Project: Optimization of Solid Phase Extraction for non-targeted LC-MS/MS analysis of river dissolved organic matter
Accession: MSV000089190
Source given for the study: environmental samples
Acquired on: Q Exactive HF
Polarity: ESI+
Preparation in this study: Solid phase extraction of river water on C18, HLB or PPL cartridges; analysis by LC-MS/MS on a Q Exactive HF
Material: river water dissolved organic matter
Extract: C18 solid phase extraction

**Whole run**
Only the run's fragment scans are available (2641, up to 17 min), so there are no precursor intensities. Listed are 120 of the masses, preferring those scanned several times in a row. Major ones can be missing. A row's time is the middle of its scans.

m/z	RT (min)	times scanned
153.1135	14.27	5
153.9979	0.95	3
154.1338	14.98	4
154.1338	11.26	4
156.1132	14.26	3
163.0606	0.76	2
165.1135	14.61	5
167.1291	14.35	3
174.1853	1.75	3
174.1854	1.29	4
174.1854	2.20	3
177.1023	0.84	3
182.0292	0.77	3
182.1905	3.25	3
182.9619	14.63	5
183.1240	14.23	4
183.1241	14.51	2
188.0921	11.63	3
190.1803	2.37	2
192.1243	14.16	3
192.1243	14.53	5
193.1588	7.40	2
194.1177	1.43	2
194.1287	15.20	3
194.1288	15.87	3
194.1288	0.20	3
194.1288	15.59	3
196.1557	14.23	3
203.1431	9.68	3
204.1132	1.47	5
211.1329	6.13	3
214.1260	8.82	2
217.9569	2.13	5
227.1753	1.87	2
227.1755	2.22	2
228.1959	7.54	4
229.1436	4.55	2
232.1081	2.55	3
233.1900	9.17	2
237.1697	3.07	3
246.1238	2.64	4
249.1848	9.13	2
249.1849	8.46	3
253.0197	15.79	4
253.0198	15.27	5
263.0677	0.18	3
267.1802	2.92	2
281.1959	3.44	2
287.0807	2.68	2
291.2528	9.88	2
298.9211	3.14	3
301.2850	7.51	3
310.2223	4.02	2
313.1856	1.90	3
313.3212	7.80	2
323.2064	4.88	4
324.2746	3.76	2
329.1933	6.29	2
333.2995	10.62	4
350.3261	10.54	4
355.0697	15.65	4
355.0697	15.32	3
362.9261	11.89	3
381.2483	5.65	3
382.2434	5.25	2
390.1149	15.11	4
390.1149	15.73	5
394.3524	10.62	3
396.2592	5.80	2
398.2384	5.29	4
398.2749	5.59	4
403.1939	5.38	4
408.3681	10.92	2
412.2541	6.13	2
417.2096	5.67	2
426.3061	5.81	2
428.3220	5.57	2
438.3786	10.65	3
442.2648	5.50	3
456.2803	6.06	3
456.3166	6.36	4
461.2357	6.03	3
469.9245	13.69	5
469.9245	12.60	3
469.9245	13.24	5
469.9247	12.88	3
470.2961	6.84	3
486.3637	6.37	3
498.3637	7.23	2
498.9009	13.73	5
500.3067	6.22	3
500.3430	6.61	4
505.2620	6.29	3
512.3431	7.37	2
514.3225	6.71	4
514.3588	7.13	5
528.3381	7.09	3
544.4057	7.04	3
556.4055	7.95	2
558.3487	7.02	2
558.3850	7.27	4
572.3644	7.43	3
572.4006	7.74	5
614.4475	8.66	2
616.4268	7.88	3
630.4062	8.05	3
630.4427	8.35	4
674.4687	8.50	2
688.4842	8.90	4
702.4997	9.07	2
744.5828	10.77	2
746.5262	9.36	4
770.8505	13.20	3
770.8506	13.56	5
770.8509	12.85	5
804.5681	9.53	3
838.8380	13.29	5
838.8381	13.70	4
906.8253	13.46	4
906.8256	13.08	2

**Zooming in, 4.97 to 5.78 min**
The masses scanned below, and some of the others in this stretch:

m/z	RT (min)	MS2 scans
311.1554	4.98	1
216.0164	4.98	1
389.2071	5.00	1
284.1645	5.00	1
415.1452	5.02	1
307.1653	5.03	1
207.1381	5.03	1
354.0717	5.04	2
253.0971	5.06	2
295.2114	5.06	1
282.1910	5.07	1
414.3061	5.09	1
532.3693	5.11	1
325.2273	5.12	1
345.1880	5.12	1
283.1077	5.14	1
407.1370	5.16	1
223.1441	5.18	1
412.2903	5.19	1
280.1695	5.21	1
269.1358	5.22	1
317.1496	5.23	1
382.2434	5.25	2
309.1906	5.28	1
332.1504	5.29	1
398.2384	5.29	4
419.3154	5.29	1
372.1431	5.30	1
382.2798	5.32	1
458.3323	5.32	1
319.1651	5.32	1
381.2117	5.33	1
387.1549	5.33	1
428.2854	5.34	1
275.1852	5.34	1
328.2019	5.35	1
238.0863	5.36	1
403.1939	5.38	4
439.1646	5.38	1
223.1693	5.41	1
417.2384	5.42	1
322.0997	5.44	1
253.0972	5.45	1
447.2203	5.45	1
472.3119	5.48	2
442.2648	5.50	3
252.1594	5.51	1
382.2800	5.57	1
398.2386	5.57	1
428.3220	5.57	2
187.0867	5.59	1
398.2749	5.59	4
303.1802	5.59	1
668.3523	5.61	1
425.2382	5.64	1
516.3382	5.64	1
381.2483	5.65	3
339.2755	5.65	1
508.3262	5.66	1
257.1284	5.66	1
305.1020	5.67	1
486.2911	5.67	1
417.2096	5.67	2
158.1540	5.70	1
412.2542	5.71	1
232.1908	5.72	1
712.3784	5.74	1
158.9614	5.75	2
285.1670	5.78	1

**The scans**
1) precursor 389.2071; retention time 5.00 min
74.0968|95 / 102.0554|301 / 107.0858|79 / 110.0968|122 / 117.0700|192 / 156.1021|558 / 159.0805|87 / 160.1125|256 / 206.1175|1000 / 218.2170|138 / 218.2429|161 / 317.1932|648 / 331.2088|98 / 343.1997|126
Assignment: Small ions: 160.1125 C11H14N+, 156.1021 C8H14NO2+, 117.0700 C9H9+, 110.0968 C7H12N+, 107.0858 C8H11+, 102.0554 C4H8NO2+, 74.0968 C4H12N+. Formula: undetermined. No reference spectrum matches.

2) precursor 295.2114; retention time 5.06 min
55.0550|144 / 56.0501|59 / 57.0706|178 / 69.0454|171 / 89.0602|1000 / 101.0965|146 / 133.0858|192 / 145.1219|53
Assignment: Tentatively 2-[2-[2-[2-(2-butoxyethoxy)ethoxy]ethoxy]ethoxy]ethanol, CCCCOCCOCCOCCOCCOCCO (C14H30O6, [M+H]+). (p = 0.66). Class: Organooxygen compounds.
Assigned peaks: m/z 55.0550 C4H7+; m/z 57.0706 C4H9+; m/z 89.0602 C4H9O2+; m/z 101.0965 C6H13O+; m/z 133.0858 C6H13O3+; m/z 145.1219 C8H17O2+
Structure candidates for C14H30O6 [M+H]+, most likely first: 2-[2-[2-[2-(2-butoxyethoxy)ethoxy]ethoxy]ethoxy]ethanol, CCCCOCCOCCOCCOCCOCCO: 66%; none of these: 34%

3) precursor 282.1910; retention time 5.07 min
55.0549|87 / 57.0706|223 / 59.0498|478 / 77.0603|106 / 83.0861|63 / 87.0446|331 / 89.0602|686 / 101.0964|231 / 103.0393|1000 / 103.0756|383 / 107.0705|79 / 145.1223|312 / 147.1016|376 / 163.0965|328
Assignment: Tentatively 2-[2-[2-(2-butoxyethoxy)ethoxy]ethoxy]acetic acid, CCCCOCCOCCOCCOCC(=O)O (C12H24O6, [M+NH4]+). (p = 0.50). Class: Carboxylic acids and derivatives.
Assigned peaks: m/z 55.0549 C4H7+; m/z 57.0706 C4H9+; m/z 59.0498 C3H7O+; m/z 77.0603 C3H9O2+; m/z 83.0861 C6H11+; m/z 87.0446 C4H7O2+; m/z 89.0602 C4H9O2+; m/z 101.0964 C6H13O+; m/z 103.0393 C4H7O3+; m/z 103.0756 C5H11O2+; m/z 107.0705 C4H11O3+; m/z 145.1223 C8H17O2+; m/z 147.1016 C7H15O3+; m/z 163.0965 C7H15O4+
Structure candidates for C12H24O6 [M+NH4]+, most likely first: 2-[2-[2-(2-butoxyethoxy)ethoxy]ethoxy]acetic acid, CCCCOCCOCCOCCOCC(=O)O: 50%; none of these: 50%

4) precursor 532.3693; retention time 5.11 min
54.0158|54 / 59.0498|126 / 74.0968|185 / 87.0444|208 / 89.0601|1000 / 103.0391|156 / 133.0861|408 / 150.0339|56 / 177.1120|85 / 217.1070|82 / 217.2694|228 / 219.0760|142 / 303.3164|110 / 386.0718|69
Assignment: Ion C24H54NO11+, likely [M+NH4]+ of C24H50O11; structure open. (p = 0.89). Class: Organooxygen compounds.
Assigned peaks: m/z 59.0498 C3H7O+; m/z 87.0444 C4H7O2+; m/z 89.0601 C4H9O2+; m/z 103.0391 C4H7O3+; m/z 133.0861 C6H13O3+; m/z 177.1120 C8H17O4+; m/z 217.1070 C10H17O5+
Structure candidates for C24H50O11 [M+NH4]+, most likely first: CC(CO)OCC(C)OCC(C)OCC(C)OCCOCCOCCOCCOCCOCCO (in silico): 8%; CCCCOCCOCCOCCOCCOCCOCCOCCOCCOCCOCCO: 8%; CCC(C)OCCOCCOCCOCCOCCOCCOCCOCCOCCOCCO: 4%; none of these: 80%

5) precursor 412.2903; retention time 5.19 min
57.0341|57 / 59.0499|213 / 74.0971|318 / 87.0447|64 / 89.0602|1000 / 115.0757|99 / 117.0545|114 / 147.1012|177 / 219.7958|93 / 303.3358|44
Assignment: Ion formula probably C19H42NO8+. (p = 0.51).
Assigned peaks: m/z 57.0341 C3H5O+; m/z 59.0499 C3H7O+; m/z 87.0447 C4H7O2+; m/z 89.0602 C4H9O2+; m/z 115.0757 C6H11O2+; m/z 117.0545 C5H9O3+; m/z 147.1012 C7H15O3+

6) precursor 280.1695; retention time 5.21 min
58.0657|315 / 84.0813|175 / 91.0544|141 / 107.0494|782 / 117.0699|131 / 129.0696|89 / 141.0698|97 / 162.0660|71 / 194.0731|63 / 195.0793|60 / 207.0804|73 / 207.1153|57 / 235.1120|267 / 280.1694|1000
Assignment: Likely Doxepin, CN(C)CCC=C1c2ccccc2COc2ccccc21 (C19H21NO, [M+H]+). (p = 0.90). Class: Benzoxepines.
Assigned peaks: m/z 58.0657 C3H8N+ dimethyliminium; m/z 84.0813 C5H10N+; m/z 91.0544 C7H7+ benzyl/tropylium; m/z 107.0494 C7H7O+; m/z 117.0699 C9H9+; m/z 129.0696 C10H9+; m/z 141.0698 C11H9+; m/z 207.0804 C15H11O+ from *C=C1c2ccccc2COc2ccccc21; m/z 235.1120 C17H15O+ (C2H7N lost); m/z 280.1694 precursor
Structure candidates for C19H21NO [M+H]+, most likely first: Doxepin, CN(C)CCC=C1c2ccccc2COc2ccccc21: 90%; none of these: 10%

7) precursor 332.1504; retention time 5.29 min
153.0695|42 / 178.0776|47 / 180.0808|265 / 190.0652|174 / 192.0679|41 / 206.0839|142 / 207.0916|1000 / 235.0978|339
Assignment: Ion formula probably C19H18N5O+. (p = 0.51).
Assigned peaks: m/z 153.0695 C12H9+; m/z 180.0808 C13H10N+; m/z 190.0652 C14H8N+; m/z 206.0839 C14H10N2+•; m/z 207.0916 C14H11N2+; m/z 235.0978 C14H11N4+ (C5H7NO lost)

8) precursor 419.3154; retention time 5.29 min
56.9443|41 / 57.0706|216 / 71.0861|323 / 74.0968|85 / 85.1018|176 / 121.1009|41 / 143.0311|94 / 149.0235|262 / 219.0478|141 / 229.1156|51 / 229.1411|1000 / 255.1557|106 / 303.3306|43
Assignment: Ion formula probably C26H43O4+. Some main peaks are unassigned, so the spectrum may be mixed.

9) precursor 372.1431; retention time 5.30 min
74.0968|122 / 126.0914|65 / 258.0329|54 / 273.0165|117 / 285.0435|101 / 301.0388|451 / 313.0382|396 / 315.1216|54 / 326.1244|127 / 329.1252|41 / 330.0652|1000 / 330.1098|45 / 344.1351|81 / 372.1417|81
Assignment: Small ions: 126.0914 C7H12NO+, 74.0968 C4H12N+. Formula: undetermined. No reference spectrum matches.

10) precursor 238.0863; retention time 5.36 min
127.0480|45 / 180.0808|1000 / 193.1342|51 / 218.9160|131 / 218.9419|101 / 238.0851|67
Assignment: Ion C15H12NO2+, likely [M+H]+ of C15H11NO2; structure open. (p = 0.80).
Assigned peaks: m/z 180.0808 C13H10N+ (C2H2O2 lost); m/z 238.0851 precursor

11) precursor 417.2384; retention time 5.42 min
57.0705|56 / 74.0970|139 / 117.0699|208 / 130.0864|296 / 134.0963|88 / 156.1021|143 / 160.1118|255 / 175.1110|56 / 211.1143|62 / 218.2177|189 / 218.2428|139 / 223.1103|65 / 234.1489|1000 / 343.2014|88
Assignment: Tentatively ramipril, CCOC(=O)C(CCc1ccccc1)NC(C)C(=O)N1C(C(=O)O)CC2CCCC21 or a related isomer (C23H32N2O5, [M+H]+). (p = 0.62). Class: Carboxylic acids and derivatives.
Assigned peaks: m/z 57.0705 C4H9+; m/z 74.0970 C4H12N+; m/z 117.0699 C9H9+; m/z 130.0864 C6H12NO2+; m/z 134.0963 C9H12N+; m/z 156.1021 C8H14NO2+; m/z 160.1118 C11H14N+; m/z 175.1110 C12H15O+; m/z 234.1489 C14H20NO2+; m/z 343.2014 C20H27N2O3+ (C3H6O2 lost)

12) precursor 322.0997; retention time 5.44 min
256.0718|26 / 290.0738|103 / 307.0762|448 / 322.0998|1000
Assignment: Ion C15H14F2N3O3+, likely [M+H]+ of C15H13F2N3O3; structure open. (p = 0.90).
Assigned peaks: m/z 256.0718 C13H10N3O3+ (C2H4F2 lost); m/z 290.0738 C14H10F2N3O2+ (CH4O lost); m/z 307.0762 C14H11F2N3O3+•; m/z 322.0998 precursor

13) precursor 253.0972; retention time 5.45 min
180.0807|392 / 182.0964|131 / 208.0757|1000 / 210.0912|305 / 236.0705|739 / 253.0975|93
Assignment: Ion C15H13N2O2+, likely [M+H]+ of C15H12N2O2; structure open. (p = 1.00). Class: Benzazepines.
Assigned peaks: m/z 180.0807 C13H10N+ (C2H3NO2 lost); m/z 182.0964 C13H12N+ (C2HNO2 lost); m/z 208.0757 C14H10NO+ (CH3NO lost); m/z 210.0912 C14H12NO+ (HNCO lost); m/z 236.0705 C15H10NO2+ (NH3 lost); m/z 253.0975 precursor

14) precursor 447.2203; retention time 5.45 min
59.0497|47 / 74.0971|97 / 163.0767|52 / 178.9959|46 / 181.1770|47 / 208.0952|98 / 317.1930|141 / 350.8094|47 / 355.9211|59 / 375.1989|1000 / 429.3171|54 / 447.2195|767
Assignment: Ion C19H36NaO10+, likely [M+Na]+ of C19H36O10; structure open. (p = 0.92). Class: Carboxylic acids and derivatives.
Assigned peaks: m/z 59.0497 C3H7O+; m/z 317.1930 C14H30NaO6+; m/z 375.1989 C16H32NaO8+ (C3H4O2 lost); m/z 447.2195 precursor
Structure candidates for C19H36O10 [M+Na]+, most likely first: C=COCCOCCOCCOCCOCCOCCOCCOCCC(=O)O: 28%; none of these: 72%

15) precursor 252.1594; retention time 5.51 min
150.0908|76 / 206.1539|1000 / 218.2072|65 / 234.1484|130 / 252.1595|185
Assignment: Ion C14H22NO3+, likely [M+H]+ of C14H21NO3; structure open. (p = 0.98).
Assigned peaks: m/z 150.0908 C9H12NO+; m/z 206.1539 C13H20NO+ (CH2O2 lost); m/z 234.1484 C14H20NO2+ (H2O lost); m/z 252.1595 precursor
Structure candidates for C14H21NO3 [M+H]+, most likely first: 2-(4-methoxyanilino)heptanoic acid, CCCCCC(Nc1ccc(OC)cc1)C(=O)O: 15%; 2-(4-methoxyanilino)-3-methylhexanoic acid, CCCC(C)C(Nc1ccc(OC)cc1)C(=O)O: 3%; none of these: 82%

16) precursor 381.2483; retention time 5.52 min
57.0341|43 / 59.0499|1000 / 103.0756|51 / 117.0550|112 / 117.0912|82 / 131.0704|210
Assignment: Ion C18H37O8+, likely [M+H]+ of C18H36O8; structure open. (p = 0.93). Class: Organooxygen compounds.
Assigned peaks: m/z 57.0341 C3H5O+; m/z 59.0499 C3H7O+; m/z 103.0756 C5H11O2+; m/z 117.0550 C5H9O3+; m/z 117.0912 C6H13O2+; m/z 131.0704 C6H11O3+
Structure candidates for C18H36O8 [M+H]+, most likely first: CC(O)COC(C)COC(C)COC(C)COC(C)COC(C)C(=O)O (in silico): 18%; CC(O)COC(C)COC(C)COC(C)C(=O)OC(C)COC(C)CO: 5%; CC(O)COC(C)COC(C)COC(C)COC(C)COCCC(=O)O: 3%; none of these: 74%

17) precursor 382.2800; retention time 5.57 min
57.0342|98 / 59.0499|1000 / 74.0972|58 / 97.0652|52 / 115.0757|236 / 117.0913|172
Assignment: Ion C18H40NO7+, likely [M+NH4]+ of C18H36O7; structure open. (p = 0.96). Class: Organooxygen compounds.
Assigned peaks: m/z 57.0342 C3H5O+; m/z 59.0499 C3H7O+; m/z 97.0652 C6H9O+; m/z 115.0757 C6H11O2+; m/z 117.0913 C6H13O2+

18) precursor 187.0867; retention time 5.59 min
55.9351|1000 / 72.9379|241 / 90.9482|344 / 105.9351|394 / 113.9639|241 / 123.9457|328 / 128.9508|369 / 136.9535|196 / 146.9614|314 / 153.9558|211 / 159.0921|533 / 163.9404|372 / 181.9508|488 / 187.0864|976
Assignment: Ion formula probably C11H11N2O+. The call may need more than this one scan. Some main peaks are unassigned, so the spectrum may be mixed.

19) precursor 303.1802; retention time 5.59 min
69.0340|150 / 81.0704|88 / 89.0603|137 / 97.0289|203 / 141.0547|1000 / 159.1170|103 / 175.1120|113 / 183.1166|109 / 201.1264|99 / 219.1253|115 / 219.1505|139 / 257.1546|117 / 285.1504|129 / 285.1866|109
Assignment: Ion formula probably C15H27O6+. (p = 0.80).
Assigned peaks: m/z 69.0340 C4H5O+; m/z 81.0704 C6H9+; m/z 89.0603 C4H9O2+; m/z 97.0289 C5H5O2+; m/z 141.0547 C7H9O3+; m/z 159.1170 C12H15+; m/z 175.1120 C12H15O+; m/z 183.1166 C14H15+

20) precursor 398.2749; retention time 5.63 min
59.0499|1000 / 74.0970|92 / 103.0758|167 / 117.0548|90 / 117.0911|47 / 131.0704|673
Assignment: Comes out with scan 16, and together they fit one molecule, C18H36O8, as [M+H]+ there and [M+NH4]+ here. That would make the ion C18H40NO8+.
Assigned peaks: m/z 59.0499 C3H7O+; m/z 103.0758 C5H11O2+; m/z 117.0548 C5H9O3+; m/z 117.0911 C6H13O2+; m/z 131.0704 C6H11O3+
Structure candidates for C18H36O8 [M+NH4]+, most likely first: CC(O)COC(C)COC(C)COC(C)COC(C)COC(C)C(=O)O (in silico): 20%; CC(O)COC(C)COC(C)COC(C)C(=O)OC(C)COC(C)CO: 3%; none of these: 77%

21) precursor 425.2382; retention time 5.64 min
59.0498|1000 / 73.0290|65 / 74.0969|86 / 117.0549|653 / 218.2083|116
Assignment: Ion formula C19H37O10+; adduct and structure open. Another ion of the same compound would help confirm this. (p = 0.91).
Assigned peaks: m/z 59.0498 C3H7O+; m/z 73.0290 C3H5O2+; m/z 117.0549 C5H9O3+

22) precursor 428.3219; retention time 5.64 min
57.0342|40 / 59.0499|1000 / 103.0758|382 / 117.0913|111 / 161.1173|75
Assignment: Ion C20H46NO8+, likely [M+NH4]+ of C20H42O8; structure open. (p = 0.98). Class: Organooxygen compounds.
Assigned peaks: m/z 57.0342 C3H5O+; m/z 59.0499 C3H7O+; m/z 103.0758 C5H11O2+; m/z 117.0913 C6H13O2+; m/z 161.1173 C8H17O3+
Structure candidates for C20H42O8 [M+NH4]+, most likely first: CC(O)COC(C)COC(C)COC(C)COC(C)COC(C)COCCO (in silico): 13%; CC(CO)OCC(C)OCC(C)OCC(C)OCC(C)OCC(C)OCCO (in silico): 4%; none of these: 83%

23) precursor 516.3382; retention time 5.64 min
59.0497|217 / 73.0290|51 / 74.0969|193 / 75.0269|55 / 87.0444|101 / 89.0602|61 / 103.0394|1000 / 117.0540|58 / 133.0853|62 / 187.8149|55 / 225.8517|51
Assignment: Ion C23H50NO11+, likely [M+NH4]+ of C23H46O11; structure open. (p = 0.97). Class: Carboxylic acids and derivatives.
Assigned peaks: m/z 59.0497 C3H7O+; m/z 73.0290 C3H5O2+; m/z 87.0444 C4H7O2+; m/z 89.0602 C4H9O2+; m/z 103.0394 C4H7O3+; m/z 117.0540 C5H9O3+; m/z 133.0853 C6H13O3+
Structure candidates for C23H46O11 [M+NH4]+, most likely first: COCCOCCOCCOCCOCCOCCOCCOCCOCC(=O)OC(C)(C)C: 48%; CCC(C)COCCOCCOCCOCCOCCOCCOCCOCCOCC(=O)O: 3%; CCCCCOCCOCCOCCOCCOCCOCCOCCOCCOCC(=O)O: 3%; none of these: 46%

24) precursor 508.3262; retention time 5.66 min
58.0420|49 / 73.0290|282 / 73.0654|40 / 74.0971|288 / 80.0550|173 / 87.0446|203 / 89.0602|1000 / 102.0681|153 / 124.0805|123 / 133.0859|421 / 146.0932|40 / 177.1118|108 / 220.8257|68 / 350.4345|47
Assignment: Small ions: 133.0859 C6H13O3+, 89.0602 C4H9O2+, 87.0446 C4H7O2+. Commonly read as 133.0859 (polyethylene glycol unit), 89.0602 (polyethylene glycol unit), though other structures fit. Ranked ion formulas (unconfirmed): C28H46NO7+, score 0.14. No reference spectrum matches.

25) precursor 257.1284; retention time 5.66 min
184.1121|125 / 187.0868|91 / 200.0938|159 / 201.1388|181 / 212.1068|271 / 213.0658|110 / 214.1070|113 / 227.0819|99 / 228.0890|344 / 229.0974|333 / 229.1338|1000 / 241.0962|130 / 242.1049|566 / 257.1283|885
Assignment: Ion formula C15H17N2O2+; adduct and structure open. (p = 1.00).
Assigned peaks: m/z 184.1121 C13H14N+ (C2H3NO2 lost); m/z 187.0868 C11H11N2O+ (C4H6O lost); m/z 200.0938 C12H12N2O+•; m/z 201.1388 C13H17N2+ (C2O2 lost); m/z 212.1068 C14H14NO+ (CH3NO lost); m/z 213.0658 C12H9N2O2+ (C3H8 lost); m/z 227.0819 C13H11N2O2+ (C2H6 lost); m/z 228.0890 C13H12N2O2+•; m/z 229.0974 C13H13N2O2+ (C2H4 lost); m/z 229.1338 C14H17N2O+ (CO lost); m/z 242.1049 C14H14N2O2+•; m/z 257.1283 precursor

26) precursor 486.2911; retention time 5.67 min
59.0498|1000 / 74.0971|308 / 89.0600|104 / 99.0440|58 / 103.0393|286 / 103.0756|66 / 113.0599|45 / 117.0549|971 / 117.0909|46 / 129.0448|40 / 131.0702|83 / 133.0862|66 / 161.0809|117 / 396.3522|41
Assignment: Ion formula C21H44NO11+; adduct and structure open. (p = 0.99). Class: Carboxylic acids and derivatives.
Assigned peaks: m/z 59.0498 C3H7O+; m/z 89.0600 C4H9O2+; m/z 99.0440 C5H7O2+; m/z 103.0393 C4H7O3+; m/z 103.0756 C5H11O2+; m/z 113.0599 C6H9O2+; m/z 117.0549 C5H9O3+; m/z 117.0909 C6H13O2+; m/z 131.0702 C6H11O3+; m/z 133.0862 C6H13O3+; m/z 161.0809 C7H13O4+

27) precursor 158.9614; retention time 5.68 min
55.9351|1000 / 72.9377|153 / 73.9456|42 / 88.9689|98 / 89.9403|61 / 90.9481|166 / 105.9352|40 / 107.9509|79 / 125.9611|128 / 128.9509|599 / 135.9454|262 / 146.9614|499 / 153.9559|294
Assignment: Reads as salt cluster ion. (p = 0.80)

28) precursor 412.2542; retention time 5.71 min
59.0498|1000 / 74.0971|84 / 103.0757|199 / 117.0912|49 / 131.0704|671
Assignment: Ion C18H38NO9+, likely [M+NH4]+ of C18H34O9; structure open. (p = 0.95).
Assigned peaks: m/z 59.0498 C3H7O+; m/z 103.0757 C5H11O2+; m/z 117.0912 C6H13O2+; m/z 131.0704 C6H11O3+

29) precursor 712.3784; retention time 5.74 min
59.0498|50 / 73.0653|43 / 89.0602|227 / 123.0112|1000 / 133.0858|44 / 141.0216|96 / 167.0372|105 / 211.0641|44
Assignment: Level 4: C40H47F2N7O3 | [M+H]+.
Assigned peaks: m/z 59.0498 C3H7O+; m/z 73.0653 C4H9O+; m/z 211.0641 C5H9F2N4O3+

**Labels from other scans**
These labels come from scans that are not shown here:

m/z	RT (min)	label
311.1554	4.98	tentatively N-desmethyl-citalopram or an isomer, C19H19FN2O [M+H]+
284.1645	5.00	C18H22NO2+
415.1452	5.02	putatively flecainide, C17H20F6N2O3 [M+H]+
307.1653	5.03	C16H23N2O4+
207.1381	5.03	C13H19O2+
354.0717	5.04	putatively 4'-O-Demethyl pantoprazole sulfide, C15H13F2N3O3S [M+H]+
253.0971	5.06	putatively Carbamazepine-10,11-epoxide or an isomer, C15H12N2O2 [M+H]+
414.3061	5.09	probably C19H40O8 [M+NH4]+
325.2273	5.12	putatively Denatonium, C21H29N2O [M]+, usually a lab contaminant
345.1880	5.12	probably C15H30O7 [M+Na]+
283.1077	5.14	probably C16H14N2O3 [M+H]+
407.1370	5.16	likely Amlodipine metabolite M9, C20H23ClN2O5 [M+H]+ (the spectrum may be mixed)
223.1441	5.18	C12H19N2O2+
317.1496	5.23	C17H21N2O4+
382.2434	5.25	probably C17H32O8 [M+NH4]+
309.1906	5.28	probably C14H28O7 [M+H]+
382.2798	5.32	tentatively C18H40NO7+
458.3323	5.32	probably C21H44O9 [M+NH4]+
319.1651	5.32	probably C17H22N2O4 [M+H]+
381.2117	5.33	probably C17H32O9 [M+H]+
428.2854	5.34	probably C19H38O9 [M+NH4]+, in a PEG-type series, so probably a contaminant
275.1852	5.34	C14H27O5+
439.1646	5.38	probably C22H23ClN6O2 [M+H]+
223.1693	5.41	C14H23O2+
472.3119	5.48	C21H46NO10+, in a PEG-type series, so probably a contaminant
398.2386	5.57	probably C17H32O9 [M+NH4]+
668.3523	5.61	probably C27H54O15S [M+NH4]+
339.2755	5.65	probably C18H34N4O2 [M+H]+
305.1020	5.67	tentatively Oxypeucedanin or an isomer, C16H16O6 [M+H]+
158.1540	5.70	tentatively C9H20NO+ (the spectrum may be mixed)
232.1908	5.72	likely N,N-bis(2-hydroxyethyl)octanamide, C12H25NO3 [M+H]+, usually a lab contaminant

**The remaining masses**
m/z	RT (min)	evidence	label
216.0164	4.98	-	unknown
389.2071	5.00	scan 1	unknown
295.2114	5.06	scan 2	tentatively 2-[2-[2-[2-(2-butoxyethoxy)ethoxy]ethoxy]ethoxy]ethanol, C14H30O6 [M+H]+, usually a lab contaminant
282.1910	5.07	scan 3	tentatively 2-[2-[2-(2-butoxyethoxy)ethoxy]ethoxy]acetic acid, C12H24O6 [M+NH4]+, usually a lab contaminant
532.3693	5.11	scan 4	probably C24H50O11 [M+NH4]+
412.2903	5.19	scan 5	tentatively C19H42NO8+
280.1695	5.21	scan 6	likely Doxepin, C19H21NO [M+H]+
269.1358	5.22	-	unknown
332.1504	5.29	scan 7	tentatively C19H18N5O+
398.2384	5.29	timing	probably [M+NH4]+ of the molecule that gives 381.2117 (C17H32O9)
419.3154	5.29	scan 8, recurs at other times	tentatively C26H43O4+ (the spectrum may be mixed) (perhaps background, or a peak's tail)
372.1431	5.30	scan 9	unknown
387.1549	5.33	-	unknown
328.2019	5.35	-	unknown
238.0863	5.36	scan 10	probably C15H11NO2 [M+H]+
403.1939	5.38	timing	probably [M+Na]+ of the molecule that gives 381.2117 (C17H32O9)
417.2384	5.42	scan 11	tentatively ramipril or an isomer, C23H32N2O5 [M+H]+
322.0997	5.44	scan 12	probably C15H13F2N3O3 [M+H]+
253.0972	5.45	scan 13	probably C15H12N2O2 [M+H]+
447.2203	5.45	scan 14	probably C19H36O10 [M+Na]+
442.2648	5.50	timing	probably [M+NH4]+ of the molecule that gives 447.2203 (C19H36O10)
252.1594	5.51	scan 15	probably C14H21NO3 [M+H]+
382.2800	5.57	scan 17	probably C18H36O7 [M+NH4]+
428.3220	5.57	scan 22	probably C20H42O8 [M+NH4]+
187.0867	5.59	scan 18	tentatively C11H11N2O+ (the spectrum may be mixed)
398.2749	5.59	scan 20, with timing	probably [M+NH4]+ of the molecule that gives 381.2483 (C18H36O8)
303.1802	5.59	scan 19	tentatively C15H27O6+
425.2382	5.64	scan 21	probably C19H37O10+
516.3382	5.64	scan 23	probably C23H46O11 [M+NH4]+, in a PEG-type series, so probably a contaminant
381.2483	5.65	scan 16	probably C18H36O8 [M+H]+
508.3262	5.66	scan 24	unknown
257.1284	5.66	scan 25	C15H17N2O2+
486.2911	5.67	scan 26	C21H44NO11+
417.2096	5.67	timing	probably [M+Na]+ of the molecule that gives 412.2542 (C18H34O9)
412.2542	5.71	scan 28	probably C18H34O9 [M+NH4]+
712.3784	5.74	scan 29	probably C40H47F2N7O3 [M+H]+
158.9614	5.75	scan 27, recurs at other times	probably a salt cluster ion (perhaps background, or a peak's tail)
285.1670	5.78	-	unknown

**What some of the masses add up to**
- At 5.33 min, 3 masses probably come from one molecule, C17H32O9: 381.2117 [M+H]+, 403.1939 [M+Na]+ and 398.2384 [M+NH4]+.
- At 5.45 min, 2 masses probably come from one molecule, C19H36O10: 447.2203 [M+Na]+ and 442.2648 [M+NH4]+.
- At 5.65 min, 2 masses probably come from one molecule, C18H36O8: 381.2483 [M+H]+ and 398.2749 [M+NH4]+.
- At 5.71 min, 2 masses probably come from one molecule, C18H34O9: 412.2542 [M+NH4]+ and 417.2096 [M+Na]+.